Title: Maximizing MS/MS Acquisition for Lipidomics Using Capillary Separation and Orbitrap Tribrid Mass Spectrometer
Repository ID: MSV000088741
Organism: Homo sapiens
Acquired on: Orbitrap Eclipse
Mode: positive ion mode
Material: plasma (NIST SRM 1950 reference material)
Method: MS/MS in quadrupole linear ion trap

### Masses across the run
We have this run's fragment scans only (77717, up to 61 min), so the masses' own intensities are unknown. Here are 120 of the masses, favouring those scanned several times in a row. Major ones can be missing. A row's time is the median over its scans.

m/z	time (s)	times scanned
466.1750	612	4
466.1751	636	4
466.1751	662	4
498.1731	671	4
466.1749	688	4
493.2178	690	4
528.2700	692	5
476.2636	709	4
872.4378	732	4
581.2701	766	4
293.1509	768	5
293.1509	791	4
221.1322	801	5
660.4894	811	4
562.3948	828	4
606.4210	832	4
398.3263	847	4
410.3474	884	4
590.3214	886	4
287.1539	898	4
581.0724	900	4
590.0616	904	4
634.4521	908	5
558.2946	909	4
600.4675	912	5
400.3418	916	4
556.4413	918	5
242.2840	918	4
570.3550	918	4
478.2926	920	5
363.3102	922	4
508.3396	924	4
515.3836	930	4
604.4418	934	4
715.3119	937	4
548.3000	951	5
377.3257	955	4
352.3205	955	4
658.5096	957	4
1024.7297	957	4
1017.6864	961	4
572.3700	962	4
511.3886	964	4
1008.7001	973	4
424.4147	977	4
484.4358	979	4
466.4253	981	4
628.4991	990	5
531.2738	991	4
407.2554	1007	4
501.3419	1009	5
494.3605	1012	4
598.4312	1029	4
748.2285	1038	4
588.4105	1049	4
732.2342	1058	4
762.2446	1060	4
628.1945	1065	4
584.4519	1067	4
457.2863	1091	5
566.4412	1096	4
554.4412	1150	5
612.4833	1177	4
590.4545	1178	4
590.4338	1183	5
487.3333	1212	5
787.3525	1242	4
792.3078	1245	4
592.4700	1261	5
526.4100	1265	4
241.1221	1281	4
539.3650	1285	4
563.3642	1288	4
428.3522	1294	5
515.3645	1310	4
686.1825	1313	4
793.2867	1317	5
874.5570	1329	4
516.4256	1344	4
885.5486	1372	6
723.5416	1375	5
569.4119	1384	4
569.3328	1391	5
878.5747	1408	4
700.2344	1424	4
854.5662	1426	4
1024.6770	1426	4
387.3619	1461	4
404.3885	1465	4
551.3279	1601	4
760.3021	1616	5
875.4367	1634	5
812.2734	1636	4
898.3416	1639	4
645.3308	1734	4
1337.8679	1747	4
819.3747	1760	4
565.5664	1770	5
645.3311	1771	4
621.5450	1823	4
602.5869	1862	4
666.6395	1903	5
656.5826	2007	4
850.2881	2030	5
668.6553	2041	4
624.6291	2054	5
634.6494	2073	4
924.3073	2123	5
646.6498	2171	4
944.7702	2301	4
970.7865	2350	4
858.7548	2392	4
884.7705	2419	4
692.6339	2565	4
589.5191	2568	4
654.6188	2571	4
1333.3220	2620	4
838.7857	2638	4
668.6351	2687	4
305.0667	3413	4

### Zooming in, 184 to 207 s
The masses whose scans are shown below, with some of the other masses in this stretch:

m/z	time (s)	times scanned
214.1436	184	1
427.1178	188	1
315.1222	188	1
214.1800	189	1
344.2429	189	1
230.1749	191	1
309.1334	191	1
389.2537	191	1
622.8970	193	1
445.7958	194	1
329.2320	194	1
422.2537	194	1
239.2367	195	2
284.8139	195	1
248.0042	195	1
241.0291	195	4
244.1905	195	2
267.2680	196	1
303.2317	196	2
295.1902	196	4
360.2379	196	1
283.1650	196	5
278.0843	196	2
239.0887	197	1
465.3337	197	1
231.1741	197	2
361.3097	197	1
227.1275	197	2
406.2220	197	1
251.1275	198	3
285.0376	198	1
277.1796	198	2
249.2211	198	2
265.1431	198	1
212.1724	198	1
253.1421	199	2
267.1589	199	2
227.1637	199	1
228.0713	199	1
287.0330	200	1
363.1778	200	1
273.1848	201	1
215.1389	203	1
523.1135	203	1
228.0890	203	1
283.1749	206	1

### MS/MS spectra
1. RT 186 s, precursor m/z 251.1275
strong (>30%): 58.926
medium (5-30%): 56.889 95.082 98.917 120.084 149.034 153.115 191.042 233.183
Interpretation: The ion is C14H19O4+. A better scan would help confirm this. Some main peaks are unassigned, so the spectrum may be mixed.

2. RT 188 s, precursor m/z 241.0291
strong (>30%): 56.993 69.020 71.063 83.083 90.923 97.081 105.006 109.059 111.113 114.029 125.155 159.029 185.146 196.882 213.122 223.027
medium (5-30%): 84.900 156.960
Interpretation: No formula scored well. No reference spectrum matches.

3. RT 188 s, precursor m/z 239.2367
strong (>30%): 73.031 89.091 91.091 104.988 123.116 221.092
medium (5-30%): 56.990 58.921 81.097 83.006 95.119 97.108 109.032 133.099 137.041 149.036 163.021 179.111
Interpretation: No formula scored well. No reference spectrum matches.

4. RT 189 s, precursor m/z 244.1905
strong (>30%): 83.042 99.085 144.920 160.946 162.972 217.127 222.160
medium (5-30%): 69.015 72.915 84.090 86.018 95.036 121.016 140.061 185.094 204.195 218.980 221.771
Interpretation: Best ion formula, uncertain: C13H26NO3+. Some main peaks are unassigned, so the spectrum may be mixed.

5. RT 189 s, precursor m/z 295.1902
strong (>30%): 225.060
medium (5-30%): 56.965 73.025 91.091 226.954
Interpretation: Likely siloxane background ion. A better scan would help confirm this.

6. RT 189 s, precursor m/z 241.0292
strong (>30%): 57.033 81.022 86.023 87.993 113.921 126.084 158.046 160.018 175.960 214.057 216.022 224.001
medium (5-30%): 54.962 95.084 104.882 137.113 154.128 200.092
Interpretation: Best ion formula, uncertain: C12H10NaO2S+. Another ion of the same compound would help confirm this. Some main peaks are unassigned, so the spectrum may be mixed.

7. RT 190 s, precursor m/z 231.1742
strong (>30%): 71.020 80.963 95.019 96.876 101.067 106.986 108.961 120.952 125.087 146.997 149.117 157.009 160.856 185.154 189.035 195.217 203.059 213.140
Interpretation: No formula scored well. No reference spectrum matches.

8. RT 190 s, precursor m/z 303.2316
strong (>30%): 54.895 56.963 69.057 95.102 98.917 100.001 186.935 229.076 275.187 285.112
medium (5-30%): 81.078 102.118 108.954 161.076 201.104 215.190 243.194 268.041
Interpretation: Best ion formula, uncertain: C20H31O2+. Some main peaks are unassigned, so the spectrum may be mixed.

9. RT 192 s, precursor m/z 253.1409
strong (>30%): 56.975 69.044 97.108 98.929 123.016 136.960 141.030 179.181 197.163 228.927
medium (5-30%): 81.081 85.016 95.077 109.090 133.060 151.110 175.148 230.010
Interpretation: No formula scored well. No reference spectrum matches.

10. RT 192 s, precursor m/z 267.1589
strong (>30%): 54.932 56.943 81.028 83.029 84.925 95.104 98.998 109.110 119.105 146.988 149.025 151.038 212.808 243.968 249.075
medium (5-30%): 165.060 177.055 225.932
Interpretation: Best ion formula, uncertain: C15H23O4+. Some main peaks are unassigned, so the spectrum may be mixed.

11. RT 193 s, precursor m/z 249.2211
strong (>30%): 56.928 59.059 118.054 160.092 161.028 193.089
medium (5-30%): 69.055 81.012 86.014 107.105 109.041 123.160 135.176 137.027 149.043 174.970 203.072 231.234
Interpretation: No formula scored well. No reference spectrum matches.

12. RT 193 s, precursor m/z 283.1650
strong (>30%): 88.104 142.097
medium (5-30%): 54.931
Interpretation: Best ion formula, uncertain: C14H23N2O4+. A better scan would help confirm this. Some main peaks are unassigned, so the spectrum may be mixed.

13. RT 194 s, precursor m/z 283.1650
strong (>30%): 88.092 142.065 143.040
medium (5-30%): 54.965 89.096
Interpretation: Best ion formula, uncertain: C14H23N2O4+. A better scan would help confirm this. Some main peaks are unassigned, so the spectrum may be mixed.

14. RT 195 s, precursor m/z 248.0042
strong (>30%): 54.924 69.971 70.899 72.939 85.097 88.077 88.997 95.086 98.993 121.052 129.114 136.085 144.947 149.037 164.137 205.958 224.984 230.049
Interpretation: No formula scored well. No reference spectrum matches.

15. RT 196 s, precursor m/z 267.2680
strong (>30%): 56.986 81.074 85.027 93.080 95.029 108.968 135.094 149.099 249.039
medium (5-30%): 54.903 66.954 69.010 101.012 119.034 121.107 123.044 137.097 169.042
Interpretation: No formula scored well. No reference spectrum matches.

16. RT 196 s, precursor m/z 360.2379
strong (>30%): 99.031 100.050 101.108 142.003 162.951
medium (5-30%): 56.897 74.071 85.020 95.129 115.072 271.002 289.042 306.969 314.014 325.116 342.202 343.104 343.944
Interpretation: No formula scored well. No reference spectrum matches.

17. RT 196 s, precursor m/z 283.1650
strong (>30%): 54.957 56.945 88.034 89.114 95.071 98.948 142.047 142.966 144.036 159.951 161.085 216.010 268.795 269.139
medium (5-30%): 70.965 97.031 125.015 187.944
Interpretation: Best ion formula, uncertain: C14H23N2O4+. A better scan would help confirm this. Some main peaks are unassigned, so the spectrum may be mixed.

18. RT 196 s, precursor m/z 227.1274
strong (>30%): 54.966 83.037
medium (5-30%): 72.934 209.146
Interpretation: The ion is C12H19O4+. A better scan would help confirm this. Some main peaks are unassigned, so the spectrum may be mixed.

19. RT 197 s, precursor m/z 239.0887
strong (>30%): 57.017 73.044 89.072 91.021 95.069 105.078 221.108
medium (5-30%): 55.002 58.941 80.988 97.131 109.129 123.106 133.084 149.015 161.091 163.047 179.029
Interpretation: Best ion formula, uncertain: C10H16NaO5+. Another ion of the same compound would help confirm this. Some main peaks are unassigned, so the spectrum may be mixed.

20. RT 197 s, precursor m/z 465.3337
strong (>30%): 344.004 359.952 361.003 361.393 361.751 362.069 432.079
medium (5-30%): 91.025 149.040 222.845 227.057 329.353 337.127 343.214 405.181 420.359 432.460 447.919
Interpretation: Best ion formula, uncertain: C26H50KO4+. Another ion of the same compound would help confirm this. Some main peaks are unassigned, so the spectrum may be mixed.

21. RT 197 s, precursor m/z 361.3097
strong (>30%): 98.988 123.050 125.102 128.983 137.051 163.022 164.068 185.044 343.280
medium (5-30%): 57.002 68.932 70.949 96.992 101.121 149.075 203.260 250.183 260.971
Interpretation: No formula scored well. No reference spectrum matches.

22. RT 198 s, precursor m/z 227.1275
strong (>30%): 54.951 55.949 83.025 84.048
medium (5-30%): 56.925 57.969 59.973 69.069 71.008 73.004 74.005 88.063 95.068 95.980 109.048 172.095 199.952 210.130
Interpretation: Best ion formula, uncertain: C12H19O4+. A better scan would help confirm this. Some main peaks are unassigned, so the spectrum may be mixed.

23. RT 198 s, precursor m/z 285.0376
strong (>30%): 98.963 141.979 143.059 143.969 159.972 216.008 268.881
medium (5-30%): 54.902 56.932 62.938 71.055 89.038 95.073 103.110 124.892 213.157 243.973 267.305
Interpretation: No formula scored well. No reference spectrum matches.

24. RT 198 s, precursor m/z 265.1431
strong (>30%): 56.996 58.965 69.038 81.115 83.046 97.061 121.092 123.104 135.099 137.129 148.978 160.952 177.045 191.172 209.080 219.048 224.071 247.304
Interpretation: Losses from the precursor: C4H8 to 209.080. No formula scored well. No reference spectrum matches.

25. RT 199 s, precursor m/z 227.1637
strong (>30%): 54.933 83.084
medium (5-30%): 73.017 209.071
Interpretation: The ion is C13H23O3+. A better scan would help confirm this. Some main peaks are unassigned, so the spectrum may be mixed.

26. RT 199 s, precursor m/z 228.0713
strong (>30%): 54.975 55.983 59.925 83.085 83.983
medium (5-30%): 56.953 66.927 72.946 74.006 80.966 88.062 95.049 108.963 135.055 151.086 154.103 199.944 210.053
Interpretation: No formula scored well. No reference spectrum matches.

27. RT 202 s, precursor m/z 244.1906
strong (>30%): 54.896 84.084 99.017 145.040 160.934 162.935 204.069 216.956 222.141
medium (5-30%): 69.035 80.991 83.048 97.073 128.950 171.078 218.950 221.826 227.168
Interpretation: Best ion formula, uncertain: C13H26NO3+. Some main peaks are unassigned, so the spectrum may be mixed.

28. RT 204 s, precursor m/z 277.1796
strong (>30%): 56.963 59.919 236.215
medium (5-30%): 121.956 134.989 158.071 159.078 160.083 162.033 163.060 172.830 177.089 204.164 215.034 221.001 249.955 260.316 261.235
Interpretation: No formula scored well. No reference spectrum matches.

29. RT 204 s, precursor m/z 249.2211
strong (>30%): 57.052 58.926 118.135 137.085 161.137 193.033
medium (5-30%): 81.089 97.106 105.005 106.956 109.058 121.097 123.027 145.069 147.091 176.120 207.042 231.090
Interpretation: No formula scored well. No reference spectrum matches.

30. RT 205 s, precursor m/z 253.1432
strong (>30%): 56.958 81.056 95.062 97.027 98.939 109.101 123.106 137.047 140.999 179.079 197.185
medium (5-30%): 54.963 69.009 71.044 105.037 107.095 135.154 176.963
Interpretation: No formula scored well. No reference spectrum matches.

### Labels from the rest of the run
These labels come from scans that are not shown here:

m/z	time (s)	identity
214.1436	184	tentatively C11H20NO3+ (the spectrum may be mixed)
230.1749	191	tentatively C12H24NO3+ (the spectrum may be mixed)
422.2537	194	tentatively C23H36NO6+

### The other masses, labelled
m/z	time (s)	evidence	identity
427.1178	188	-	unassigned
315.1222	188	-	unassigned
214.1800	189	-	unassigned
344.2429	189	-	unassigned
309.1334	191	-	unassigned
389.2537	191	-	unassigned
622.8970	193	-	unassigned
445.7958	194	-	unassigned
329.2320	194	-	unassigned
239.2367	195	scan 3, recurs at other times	unassigned (perhaps background, or a peak's tail)
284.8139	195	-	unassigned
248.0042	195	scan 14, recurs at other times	unassigned (perhaps background, or a peak's tail)
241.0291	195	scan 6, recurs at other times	tentatively C12H10NaO2S+ (the spectrum may be mixed) (perhaps background, or a peak's tail)
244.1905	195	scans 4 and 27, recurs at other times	tentatively C13H26NO3+ (the spectrum may be mixed) (perhaps background, or a peak's tail)
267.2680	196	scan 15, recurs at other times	unassigned (perhaps background, or a peak's tail)
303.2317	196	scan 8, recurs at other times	tentatively C20H31O2+ (the spectrum may be mixed) (perhaps background, or a peak's tail)
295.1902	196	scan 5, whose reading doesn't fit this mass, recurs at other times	unassigned (perhaps background, or a peak's tail)
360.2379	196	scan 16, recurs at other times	unassigned (perhaps background, or a peak's tail)
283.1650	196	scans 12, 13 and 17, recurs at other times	tentatively C14H23N2O4+ (the spectrum may be mixed) (perhaps background, or a peak's tail)
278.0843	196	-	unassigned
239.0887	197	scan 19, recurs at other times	tentatively C10H16NaO5+ (the spectrum may be mixed) (perhaps background, or a peak's tail)
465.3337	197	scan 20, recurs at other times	tentatively C26H50KO4+ (the spectrum may be mixed) (perhaps background, or a peak's tail)
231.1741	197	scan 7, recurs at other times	unassigned (perhaps background, or a peak's tail)
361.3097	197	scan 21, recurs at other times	unassigned (perhaps background, or a peak's tail)
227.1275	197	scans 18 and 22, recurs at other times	probably C12H19O4+ (the spectrum may be mixed) (perhaps background, or a peak's tail)
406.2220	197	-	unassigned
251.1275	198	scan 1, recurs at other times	probably C14H19O4+ (the spectrum may be mixed) (perhaps background, or a peak's tail)
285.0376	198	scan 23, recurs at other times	unassigned (perhaps background, or a peak's tail)
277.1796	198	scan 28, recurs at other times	unassigned (perhaps background, or a peak's tail)
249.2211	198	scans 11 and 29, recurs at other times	unassigned (perhaps background, or a peak's tail)
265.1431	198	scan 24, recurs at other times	unassigned (perhaps background, or a peak's tail)
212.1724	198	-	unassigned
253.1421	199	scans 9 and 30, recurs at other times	unassigned (perhaps background, or a peak's tail)
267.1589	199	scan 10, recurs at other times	tentatively C15H23O4+ (the spectrum may be mixed) (perhaps background, or a peak's tail)
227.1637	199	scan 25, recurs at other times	probably C13H23O3+ (the spectrum may be mixed) (perhaps background, or a peak's tail)
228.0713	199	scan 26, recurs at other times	unassigned (perhaps background, or a peak's tail)
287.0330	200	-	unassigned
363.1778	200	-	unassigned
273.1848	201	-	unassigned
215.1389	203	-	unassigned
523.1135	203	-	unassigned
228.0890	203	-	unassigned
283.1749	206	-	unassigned